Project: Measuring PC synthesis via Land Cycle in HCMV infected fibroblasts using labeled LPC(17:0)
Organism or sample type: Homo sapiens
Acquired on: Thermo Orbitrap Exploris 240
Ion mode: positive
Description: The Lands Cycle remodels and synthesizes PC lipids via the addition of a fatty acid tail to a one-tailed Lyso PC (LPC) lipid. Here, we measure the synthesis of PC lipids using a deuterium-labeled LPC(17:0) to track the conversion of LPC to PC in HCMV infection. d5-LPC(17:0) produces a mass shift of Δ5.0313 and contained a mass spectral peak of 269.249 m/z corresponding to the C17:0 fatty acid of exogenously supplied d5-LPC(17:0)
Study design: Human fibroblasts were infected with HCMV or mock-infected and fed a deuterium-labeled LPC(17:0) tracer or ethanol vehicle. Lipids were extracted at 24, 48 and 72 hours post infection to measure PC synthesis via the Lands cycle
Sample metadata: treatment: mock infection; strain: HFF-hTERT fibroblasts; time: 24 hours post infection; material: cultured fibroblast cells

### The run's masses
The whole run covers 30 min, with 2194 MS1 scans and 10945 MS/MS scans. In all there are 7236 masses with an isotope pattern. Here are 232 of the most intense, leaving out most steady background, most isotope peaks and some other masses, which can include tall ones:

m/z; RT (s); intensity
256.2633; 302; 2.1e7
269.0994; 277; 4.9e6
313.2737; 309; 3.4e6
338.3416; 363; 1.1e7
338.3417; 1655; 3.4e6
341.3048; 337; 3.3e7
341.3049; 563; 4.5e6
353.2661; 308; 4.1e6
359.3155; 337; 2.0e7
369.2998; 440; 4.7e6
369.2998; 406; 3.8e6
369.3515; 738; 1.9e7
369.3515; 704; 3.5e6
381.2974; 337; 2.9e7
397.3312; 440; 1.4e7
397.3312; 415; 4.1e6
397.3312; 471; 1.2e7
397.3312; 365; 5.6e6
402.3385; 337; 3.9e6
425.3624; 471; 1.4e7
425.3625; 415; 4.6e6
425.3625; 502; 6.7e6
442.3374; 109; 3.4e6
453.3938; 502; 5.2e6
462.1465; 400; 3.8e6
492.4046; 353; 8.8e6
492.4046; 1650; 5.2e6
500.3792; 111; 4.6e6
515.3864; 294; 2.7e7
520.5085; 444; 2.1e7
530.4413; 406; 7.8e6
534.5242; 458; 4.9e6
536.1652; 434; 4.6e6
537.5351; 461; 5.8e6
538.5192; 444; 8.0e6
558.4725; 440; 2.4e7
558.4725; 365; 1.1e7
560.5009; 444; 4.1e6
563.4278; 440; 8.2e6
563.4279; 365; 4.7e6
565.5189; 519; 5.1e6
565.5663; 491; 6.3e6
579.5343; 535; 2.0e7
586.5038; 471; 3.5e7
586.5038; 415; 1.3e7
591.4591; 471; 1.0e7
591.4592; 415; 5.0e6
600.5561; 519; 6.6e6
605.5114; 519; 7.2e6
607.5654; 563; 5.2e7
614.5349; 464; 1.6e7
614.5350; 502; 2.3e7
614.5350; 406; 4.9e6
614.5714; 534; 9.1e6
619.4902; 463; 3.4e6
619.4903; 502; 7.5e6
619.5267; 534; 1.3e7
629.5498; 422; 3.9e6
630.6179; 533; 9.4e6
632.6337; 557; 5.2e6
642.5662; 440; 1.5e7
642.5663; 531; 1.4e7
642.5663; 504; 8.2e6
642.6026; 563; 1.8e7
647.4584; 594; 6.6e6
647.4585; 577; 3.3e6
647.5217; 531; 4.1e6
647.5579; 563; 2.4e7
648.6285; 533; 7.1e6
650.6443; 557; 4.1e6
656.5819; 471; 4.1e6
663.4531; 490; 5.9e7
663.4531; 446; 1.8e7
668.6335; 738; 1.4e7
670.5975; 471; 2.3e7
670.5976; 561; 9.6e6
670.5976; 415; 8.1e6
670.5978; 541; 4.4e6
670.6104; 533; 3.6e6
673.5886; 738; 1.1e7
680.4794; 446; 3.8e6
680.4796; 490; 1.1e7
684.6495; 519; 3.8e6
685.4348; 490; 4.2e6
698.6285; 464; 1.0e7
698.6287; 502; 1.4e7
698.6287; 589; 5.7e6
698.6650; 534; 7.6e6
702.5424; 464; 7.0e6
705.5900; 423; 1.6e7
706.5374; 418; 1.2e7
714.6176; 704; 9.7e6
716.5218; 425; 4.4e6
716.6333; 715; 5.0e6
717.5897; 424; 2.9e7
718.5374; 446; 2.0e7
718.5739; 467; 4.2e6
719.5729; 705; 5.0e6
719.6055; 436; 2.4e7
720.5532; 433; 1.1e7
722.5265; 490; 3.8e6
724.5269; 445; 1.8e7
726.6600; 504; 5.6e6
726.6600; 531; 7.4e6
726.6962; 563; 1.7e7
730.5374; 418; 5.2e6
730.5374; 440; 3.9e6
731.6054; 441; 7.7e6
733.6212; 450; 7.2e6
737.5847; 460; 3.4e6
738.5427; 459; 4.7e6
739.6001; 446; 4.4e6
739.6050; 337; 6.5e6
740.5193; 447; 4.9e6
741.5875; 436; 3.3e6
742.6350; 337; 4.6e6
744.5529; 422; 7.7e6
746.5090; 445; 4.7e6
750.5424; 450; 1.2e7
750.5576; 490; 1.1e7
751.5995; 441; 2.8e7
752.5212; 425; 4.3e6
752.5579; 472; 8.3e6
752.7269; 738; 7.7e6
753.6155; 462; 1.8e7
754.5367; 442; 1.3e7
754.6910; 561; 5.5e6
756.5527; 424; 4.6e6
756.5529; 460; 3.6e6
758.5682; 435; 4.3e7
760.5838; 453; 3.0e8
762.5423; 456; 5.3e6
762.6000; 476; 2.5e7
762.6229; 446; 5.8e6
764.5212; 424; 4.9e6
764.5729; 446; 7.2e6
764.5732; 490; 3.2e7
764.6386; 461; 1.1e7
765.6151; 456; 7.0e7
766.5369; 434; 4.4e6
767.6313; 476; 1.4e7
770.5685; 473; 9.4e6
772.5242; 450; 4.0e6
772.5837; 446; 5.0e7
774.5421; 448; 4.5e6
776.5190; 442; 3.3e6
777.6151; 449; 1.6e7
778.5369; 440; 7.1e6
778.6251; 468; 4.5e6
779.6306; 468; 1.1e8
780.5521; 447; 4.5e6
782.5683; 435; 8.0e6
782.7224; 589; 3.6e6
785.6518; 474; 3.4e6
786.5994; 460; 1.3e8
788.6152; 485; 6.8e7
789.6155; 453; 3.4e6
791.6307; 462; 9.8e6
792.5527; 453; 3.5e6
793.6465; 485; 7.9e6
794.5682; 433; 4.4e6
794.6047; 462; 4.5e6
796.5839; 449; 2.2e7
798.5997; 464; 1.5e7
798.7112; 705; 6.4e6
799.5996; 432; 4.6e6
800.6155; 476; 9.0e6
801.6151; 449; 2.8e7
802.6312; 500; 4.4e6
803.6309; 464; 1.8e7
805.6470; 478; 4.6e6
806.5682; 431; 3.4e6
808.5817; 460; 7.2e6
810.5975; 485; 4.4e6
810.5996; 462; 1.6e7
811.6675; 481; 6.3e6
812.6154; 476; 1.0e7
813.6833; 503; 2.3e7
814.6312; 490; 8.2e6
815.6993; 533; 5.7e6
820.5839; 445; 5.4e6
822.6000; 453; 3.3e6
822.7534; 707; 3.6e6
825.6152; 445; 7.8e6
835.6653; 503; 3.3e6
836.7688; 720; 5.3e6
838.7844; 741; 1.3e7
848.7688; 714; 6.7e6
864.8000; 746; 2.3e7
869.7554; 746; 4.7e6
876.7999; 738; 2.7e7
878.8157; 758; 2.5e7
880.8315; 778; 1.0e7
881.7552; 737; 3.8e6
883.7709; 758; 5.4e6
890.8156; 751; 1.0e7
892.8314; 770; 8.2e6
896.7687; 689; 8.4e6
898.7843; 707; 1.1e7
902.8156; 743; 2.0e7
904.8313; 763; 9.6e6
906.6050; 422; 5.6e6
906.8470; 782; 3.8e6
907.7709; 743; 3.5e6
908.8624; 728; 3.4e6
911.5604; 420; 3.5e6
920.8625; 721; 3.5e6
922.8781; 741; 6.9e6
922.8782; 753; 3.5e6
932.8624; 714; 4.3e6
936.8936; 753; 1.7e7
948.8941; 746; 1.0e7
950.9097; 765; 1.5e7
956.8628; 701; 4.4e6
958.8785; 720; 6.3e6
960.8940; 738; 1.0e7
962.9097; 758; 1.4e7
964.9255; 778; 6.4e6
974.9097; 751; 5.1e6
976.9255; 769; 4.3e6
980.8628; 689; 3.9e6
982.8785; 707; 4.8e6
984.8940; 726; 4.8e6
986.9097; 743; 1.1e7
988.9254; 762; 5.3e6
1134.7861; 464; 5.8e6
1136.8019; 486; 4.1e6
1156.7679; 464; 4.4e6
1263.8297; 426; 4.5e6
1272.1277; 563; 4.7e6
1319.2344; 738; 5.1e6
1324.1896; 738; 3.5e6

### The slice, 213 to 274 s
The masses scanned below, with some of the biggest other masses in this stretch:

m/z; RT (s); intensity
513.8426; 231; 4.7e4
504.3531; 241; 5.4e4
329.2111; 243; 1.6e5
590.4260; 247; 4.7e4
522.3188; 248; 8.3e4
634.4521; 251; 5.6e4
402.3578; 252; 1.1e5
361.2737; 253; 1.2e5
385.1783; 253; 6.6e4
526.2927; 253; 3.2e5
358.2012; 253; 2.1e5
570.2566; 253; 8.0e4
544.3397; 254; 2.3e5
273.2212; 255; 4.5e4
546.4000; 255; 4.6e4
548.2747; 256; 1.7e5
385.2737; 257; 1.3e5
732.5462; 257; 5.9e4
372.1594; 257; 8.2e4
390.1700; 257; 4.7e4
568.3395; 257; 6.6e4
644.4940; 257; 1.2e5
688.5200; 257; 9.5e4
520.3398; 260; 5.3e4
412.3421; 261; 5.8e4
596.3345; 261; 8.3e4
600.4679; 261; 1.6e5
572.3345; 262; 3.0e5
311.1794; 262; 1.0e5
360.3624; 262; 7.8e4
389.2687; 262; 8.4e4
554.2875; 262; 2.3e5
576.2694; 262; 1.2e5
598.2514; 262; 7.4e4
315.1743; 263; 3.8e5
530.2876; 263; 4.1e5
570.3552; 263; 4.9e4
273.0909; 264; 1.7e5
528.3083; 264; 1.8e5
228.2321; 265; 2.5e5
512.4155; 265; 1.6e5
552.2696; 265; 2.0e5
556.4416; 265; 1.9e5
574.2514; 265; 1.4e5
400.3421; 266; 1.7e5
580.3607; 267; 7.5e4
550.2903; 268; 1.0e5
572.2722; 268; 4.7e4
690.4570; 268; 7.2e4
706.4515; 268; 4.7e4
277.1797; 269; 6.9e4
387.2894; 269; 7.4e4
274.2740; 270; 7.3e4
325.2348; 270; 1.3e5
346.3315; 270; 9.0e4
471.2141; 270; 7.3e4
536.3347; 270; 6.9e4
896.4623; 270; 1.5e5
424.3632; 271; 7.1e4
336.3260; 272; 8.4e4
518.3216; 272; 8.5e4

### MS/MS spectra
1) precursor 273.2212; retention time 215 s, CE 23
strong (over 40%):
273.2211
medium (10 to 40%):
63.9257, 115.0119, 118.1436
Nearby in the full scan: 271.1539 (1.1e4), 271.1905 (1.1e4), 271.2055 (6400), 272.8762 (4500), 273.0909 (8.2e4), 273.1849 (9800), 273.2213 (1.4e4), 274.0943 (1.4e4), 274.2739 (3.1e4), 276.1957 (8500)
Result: Tentative composition C19H29O+. The spectrum may be mixed.

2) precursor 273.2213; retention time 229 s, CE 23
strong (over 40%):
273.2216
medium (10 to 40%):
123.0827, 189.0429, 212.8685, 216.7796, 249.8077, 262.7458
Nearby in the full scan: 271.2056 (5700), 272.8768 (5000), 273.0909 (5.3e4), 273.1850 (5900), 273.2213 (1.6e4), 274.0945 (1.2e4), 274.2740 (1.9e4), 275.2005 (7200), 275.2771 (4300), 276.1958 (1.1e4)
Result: Ion formula C19H29O+; adduct and structure open. This scan alone may not settle the call. The spectrum may be mixed.

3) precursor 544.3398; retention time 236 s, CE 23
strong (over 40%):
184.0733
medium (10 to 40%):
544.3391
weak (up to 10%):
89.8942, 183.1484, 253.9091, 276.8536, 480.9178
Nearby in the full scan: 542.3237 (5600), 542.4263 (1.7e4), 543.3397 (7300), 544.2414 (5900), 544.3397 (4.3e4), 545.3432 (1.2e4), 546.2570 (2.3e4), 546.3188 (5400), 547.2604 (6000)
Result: Tentatively the lipid LPC 20:4 (C28H50NO7P, [M+H]+). Confidence 0.63.

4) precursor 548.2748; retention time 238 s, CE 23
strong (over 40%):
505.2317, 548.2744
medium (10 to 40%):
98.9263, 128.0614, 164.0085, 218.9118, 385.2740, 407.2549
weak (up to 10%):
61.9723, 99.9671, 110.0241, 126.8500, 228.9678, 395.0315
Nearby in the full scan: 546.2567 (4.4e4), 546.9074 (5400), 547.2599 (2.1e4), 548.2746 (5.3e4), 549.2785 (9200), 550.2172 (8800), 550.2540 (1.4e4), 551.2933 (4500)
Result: Tentatively the lipid LPE 22:6 (C27H44NO7P, [M+Na]+). Confidence 0.64.

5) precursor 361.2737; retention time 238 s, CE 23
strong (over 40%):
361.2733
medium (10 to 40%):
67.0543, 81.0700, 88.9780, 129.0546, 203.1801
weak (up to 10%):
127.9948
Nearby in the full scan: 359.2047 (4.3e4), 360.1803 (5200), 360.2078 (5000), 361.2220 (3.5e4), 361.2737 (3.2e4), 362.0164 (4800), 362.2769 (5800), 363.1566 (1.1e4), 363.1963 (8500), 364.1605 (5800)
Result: C23H37O3+; most likely C23H36O3 as [M+H]+. No structure assigned. Confidence 0.74. The spectrum may be mixed.
Candidates for C23H36O3 [M+H]+, with the chance of each: 49% Drostanolone propionate, CCC(=O)OC1CCC2C3CCC4CC(=O)C(C)CC4(C)C3CCC12C; 51% other

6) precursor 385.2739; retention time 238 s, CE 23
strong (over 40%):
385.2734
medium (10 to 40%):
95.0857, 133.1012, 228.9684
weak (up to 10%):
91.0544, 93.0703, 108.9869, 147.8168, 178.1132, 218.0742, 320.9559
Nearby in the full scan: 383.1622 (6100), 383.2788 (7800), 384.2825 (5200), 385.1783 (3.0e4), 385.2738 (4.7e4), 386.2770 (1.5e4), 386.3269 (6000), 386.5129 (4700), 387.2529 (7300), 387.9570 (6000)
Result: Elutes with scan 4, whose fragments include this mass, so it may be a piece broken off in the ion source. Without that clue: Ion formula C25H37O3+; adduct and structure open. This scan alone may not settle the call.

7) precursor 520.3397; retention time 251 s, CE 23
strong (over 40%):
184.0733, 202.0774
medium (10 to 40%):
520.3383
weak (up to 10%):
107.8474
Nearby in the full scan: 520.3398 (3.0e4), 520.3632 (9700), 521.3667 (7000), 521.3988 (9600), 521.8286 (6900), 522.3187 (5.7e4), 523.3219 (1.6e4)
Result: Likely the lipid LPC 18:2 (C26H50NO7P, [M+H]+). Confidence 0.71.

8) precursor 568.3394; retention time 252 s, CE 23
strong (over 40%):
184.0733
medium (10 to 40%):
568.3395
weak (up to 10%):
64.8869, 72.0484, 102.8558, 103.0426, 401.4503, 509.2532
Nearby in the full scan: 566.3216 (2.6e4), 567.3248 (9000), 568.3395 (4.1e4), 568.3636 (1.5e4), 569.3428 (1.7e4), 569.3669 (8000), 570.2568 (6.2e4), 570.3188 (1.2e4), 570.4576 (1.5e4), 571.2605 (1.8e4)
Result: Tentatively the lipid LPC 22:6 (C30H50NO7P, [M+H]+). Confidence 0.57.

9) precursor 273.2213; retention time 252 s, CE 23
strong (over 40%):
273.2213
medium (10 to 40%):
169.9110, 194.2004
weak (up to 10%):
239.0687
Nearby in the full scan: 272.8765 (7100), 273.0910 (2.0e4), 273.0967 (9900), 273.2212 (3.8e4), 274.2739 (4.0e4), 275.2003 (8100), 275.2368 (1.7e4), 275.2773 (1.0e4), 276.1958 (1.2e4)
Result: Tentative composition C19H29O+. This scan alone may not settle the call.

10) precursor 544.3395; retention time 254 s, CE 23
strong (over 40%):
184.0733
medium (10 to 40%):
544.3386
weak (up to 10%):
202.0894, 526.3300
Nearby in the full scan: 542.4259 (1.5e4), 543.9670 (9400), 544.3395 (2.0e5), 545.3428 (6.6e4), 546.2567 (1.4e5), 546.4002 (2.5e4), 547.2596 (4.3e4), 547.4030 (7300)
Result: Tentatively the lipid LPC 20:4 (C28H50NO7P, [M+H]+). Confidence 0.52.

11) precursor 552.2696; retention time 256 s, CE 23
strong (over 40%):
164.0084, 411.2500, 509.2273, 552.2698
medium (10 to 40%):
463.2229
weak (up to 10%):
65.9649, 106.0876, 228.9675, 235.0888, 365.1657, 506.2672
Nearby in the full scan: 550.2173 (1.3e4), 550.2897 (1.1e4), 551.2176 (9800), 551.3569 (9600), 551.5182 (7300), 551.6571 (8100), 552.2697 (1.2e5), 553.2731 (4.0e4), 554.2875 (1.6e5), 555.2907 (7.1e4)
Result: Tentative composition C26H44NNaO8P+.

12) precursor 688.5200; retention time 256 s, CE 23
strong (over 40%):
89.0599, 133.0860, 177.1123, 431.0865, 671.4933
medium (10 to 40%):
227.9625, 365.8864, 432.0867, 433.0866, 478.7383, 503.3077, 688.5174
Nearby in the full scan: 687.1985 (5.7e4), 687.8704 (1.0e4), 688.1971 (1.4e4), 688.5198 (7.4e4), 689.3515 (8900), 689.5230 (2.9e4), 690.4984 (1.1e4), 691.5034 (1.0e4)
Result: C34H74NO12+; most likely C34H70O12 as [M+NH4]+. No structure assigned. Confidence 0.74.
Candidates for C34H70O12 [M+NH4]+, with the chance of each: 26% CCCCCCCCCCCCOCCOCCOCCOCCOCCOCCOCCOCCOCCOCCOCCO; 74% other

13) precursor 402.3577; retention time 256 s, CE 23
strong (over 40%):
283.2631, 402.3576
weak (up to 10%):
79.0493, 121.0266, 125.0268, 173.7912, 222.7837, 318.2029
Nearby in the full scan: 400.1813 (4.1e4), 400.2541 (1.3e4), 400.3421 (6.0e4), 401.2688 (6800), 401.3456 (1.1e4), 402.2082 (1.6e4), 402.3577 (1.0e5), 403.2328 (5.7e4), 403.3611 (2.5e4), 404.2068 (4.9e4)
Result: Tentative composition C23H48NO4+. This scan alone may not settle the call. Confidence 0.72.

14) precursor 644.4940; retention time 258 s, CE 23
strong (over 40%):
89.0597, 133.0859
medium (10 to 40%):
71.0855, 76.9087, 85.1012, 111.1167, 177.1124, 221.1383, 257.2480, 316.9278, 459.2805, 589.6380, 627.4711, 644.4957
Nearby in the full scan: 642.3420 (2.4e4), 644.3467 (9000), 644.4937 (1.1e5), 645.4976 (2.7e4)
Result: [M+NH4]+ of C32H66O11; a weak lead is CCCCCCCCCCCCOCCOCCOCCOCCOCCOCCOCCOCCOCCOCCO or something close to it. This scan alone may not settle the call. Confidence 0.60.

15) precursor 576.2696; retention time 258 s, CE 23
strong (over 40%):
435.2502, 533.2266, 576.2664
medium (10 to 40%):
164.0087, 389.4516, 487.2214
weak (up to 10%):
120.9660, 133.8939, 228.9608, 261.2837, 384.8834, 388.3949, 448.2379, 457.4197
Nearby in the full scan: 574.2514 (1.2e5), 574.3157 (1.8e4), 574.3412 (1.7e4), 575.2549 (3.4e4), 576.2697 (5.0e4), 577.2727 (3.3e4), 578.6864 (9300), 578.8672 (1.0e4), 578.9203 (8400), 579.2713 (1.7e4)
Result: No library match. No formula scored well. Precursor loses C2H8NO4P to 435.2502.

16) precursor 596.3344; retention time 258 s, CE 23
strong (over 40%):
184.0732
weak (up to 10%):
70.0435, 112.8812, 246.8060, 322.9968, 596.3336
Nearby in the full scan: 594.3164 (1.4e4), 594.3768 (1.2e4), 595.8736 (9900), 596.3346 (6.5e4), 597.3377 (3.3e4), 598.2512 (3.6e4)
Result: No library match. Formula candidates: C31H51NO8P+, score 0.34.

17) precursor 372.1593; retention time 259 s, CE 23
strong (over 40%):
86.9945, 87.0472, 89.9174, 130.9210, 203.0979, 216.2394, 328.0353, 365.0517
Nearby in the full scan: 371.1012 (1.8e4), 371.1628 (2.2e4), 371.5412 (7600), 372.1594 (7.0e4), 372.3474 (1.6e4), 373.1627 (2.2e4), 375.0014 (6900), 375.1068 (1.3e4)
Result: Tentative composition C24H22NO3+. This scan alone may not settle the call. Some main peaks are unassigned, so the spectrum may be mixed.

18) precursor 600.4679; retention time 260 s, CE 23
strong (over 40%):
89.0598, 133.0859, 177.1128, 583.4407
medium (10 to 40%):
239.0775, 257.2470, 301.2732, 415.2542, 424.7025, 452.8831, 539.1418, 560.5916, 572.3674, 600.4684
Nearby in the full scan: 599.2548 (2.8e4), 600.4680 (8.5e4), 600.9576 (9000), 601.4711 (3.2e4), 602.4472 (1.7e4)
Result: Likely Polidocanol, CCCCCCCCCCCCOCCOCCOCCOCCOCCOCCOCCOCCOCCO or a close isomer (C30H62O10, [M+NH4]+). Confidence 0.77. Class: Organooxygen compounds.

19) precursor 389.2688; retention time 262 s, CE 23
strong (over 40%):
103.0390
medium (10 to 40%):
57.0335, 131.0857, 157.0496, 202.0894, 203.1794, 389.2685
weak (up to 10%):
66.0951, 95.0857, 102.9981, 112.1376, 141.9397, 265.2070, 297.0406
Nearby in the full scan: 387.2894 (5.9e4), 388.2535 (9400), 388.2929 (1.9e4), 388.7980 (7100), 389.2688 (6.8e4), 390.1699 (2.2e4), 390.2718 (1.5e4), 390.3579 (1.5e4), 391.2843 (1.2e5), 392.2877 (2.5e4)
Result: Tentative composition C24H37O4+. This scan alone may not settle the call. Confidence 0.70.

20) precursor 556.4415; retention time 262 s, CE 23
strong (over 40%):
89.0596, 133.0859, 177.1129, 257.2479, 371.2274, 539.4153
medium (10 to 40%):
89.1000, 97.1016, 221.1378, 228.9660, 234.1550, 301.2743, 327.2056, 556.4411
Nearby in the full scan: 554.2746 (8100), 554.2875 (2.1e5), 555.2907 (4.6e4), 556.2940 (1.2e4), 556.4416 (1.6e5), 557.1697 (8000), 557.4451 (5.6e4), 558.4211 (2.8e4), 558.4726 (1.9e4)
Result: [M+NH4]+ of C28H58O9; a weak lead is Octaethylene glycol monododecyl ether, CCCCCCCCCCCCOCCOCCOCCOCCOCCOCCOCCOCCO or something close to it. Confidence 0.54.

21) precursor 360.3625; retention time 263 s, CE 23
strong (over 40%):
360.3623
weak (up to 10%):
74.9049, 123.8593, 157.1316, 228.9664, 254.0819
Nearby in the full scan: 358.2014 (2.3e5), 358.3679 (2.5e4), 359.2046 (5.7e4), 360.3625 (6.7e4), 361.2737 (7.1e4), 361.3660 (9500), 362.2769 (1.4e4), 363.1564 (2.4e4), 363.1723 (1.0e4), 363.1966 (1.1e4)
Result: Tentative composition C25H46N+.

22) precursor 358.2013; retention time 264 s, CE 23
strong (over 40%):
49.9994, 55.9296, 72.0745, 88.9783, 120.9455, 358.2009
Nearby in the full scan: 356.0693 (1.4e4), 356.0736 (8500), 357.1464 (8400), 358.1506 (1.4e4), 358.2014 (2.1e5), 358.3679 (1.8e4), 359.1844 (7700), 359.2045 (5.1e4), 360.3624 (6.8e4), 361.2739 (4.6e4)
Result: Tentative composition C21H28NO4+. This scan alone may not settle the call.

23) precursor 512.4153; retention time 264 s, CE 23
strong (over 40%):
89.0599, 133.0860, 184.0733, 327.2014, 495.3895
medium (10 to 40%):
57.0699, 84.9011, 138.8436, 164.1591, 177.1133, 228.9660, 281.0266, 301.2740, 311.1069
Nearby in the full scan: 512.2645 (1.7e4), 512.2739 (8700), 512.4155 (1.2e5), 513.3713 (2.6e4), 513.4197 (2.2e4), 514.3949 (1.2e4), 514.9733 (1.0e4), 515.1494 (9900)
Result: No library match. No formula scored well. Precursor loses NH3 to 495.3895.

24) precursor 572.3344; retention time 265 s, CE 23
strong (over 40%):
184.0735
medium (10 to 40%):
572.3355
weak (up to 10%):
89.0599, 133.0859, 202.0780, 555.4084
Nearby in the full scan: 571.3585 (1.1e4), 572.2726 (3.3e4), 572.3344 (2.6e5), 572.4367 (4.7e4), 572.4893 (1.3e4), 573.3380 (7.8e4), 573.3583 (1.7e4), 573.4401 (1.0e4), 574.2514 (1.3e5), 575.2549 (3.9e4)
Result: Tentative composition C29H51NO8P+. This scan alone may not settle the call. Confidence 0.71.

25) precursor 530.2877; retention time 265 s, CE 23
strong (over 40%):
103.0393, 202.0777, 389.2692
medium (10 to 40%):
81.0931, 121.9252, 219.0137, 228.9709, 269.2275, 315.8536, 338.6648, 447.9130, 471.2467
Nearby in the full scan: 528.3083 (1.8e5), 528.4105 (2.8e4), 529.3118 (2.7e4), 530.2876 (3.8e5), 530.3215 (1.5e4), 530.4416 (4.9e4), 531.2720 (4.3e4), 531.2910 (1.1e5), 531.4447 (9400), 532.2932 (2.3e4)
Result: Elutes with scan 11, and the two masses fit one molecule, C26H44NO8P, as [M+Na]+ there and [M+H]+ here. So this ion is probably C26H45NO8P+.

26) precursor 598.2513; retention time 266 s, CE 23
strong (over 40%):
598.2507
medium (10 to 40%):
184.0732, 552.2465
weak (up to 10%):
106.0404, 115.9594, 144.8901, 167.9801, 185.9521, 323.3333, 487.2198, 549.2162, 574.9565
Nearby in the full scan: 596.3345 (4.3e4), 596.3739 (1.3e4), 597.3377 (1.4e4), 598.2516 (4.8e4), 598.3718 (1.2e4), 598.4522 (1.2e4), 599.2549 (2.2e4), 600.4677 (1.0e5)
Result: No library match. No formula scored well. Precursor loses CH2O2 to 552.2465.

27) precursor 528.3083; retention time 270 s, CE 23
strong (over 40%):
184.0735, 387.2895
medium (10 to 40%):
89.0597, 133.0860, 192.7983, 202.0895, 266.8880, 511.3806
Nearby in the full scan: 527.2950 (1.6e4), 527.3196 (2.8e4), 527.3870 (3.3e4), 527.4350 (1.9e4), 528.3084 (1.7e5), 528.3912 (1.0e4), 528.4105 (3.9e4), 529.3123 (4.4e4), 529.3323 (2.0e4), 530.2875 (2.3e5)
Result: Tentative composition C27H47NO7P+. Confidence 0.74.

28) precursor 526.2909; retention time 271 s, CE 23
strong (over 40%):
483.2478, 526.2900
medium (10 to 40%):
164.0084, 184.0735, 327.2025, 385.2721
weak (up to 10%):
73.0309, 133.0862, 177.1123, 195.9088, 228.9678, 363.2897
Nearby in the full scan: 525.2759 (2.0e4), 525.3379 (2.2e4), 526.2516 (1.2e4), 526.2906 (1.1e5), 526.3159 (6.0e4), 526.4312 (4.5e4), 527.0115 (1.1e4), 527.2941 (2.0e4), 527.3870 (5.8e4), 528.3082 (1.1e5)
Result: This mass peaks at the same time as that of scan 4, and the two masses fit one molecule, C27H44NO7P, as [M+Na]+ there and [M+H]+ here. Going by this scan only: Tentative composition C25H46NNaO7P+. Confidence 0.57. The spectrum may be mixed.

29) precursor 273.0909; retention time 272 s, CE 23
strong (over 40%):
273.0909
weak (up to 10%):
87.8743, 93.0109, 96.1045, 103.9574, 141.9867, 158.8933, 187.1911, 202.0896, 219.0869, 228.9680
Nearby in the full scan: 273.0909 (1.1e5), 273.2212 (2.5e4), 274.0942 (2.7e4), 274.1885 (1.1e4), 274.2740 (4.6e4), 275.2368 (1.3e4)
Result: Tentative composition C19H13O2+. This scan alone may not settle the call.

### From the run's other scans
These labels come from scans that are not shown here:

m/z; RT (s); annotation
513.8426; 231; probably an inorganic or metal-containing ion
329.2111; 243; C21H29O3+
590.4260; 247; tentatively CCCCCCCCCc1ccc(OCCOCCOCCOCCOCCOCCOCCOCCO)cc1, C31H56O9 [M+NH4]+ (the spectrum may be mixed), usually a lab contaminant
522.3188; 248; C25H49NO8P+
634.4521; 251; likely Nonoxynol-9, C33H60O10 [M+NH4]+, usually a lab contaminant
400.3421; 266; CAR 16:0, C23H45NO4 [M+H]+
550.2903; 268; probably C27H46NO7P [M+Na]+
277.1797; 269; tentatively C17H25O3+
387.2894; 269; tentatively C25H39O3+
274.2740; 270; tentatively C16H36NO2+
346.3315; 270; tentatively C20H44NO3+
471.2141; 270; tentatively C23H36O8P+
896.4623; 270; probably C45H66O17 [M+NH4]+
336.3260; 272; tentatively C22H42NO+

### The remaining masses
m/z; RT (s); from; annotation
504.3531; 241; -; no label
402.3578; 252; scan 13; tentatively C23H48NO4+
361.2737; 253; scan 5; probably C23H36O3 [M+H]+ (the spectrum may be mixed)
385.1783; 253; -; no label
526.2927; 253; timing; probably [M+H]+ of the molecule that gives 548.2747 (tentatively LPE 22:6)
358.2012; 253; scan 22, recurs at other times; tentatively C21H28NO4+ (perhaps background, or a peak's tail)
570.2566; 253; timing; probably [M+2Na-H]+ of the molecule that gives 548.2747 (tentatively LPE 22:6)
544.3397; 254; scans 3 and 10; tentatively LPC 20:4, C28H50NO7P [M+H]+
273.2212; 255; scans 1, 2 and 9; tentatively C19H29O+ (the spectrum may be mixed)
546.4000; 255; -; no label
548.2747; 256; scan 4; tentatively LPE 22:6, C27H44NO7P [M+Na]+
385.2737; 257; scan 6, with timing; C25H37O3+, probably an in-source fragment of the molecule that gives 548.2747 (tentatively LPE 22:6)
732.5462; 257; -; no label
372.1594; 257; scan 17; tentatively C24H22NO3+ (the spectrum may be mixed)
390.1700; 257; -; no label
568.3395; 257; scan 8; tentatively LPC 22:6, C30H50NO7P [M+H]+
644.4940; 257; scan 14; tentatively CCCCCCCCCCCCOCCOCCOCCOCCOCCOCCOCCOCCOCCOCCO or an isomer, C32H66O11 [M+NH4]+, usually a lab contaminant
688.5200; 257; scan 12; probably C34H70O12 [M+NH4]+
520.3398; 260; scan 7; likely LPC 18:2, C26H50NO7P [M+H]+
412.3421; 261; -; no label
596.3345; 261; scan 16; no label
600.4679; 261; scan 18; likely Polidocanol or an isomer, C30H62O10 [M+NH4]+, usually a lab contaminant
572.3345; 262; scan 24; tentatively C29H51NO8P+
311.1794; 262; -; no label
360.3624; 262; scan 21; tentatively C25H46N+
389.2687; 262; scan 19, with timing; C24H37O4+, probably an in-source fragment of the molecule that gives 530.2876 (C26H44NO8P)
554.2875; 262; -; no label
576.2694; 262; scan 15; no label
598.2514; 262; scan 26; no label
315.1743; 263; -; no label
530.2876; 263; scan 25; probably C26H44NO8P [M+H]+
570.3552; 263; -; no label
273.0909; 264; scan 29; tentatively C19H13O2+
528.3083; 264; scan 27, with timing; probably [M+H]+ of the molecule that gives 550.2903 (C27H46NO7P)
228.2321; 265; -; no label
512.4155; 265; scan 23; no label
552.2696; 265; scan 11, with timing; probably [M+Na]+ of the molecule that gives 530.2876 (C26H44NO8P)
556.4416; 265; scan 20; tentatively Octaethylene glycol monododecyl ether or an isomer, C28H58O9 [M+NH4]+, usually a lab contaminant
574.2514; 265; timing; probably [M+2Na-H]+ of the molecule that gives 530.2876 (C26H44NO8P)
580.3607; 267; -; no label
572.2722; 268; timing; probably [M+2Na-H]+ of the molecule that gives 550.2903 (C27H46NO7P)
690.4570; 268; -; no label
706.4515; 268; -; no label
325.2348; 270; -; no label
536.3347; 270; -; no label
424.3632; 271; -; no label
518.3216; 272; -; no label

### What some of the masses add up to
- At 256 s, 4 masses probably come from one molecule, tentatively LPE 22:6 (C27H44NO7P): 548.2747 [M+Na]+, 526.2927 [M+H]+, 570.2566 [M+2Na-H]+ and 385.2737 fragment.
- At 263 s, 4 masses probably come from one molecule, C26H44NO8P: 530.2876 [M+H]+, 552.2696 [M+Na]+, 574.2514 [M+2Na-H]+ and 389.2687 fragment.
- At 268 s, 3 masses probably come from one molecule, C27H46NO7P: 550.2903 [M+Na]+, 528.3083 [M+H]+ and 572.2722 [M+2Na-H]+.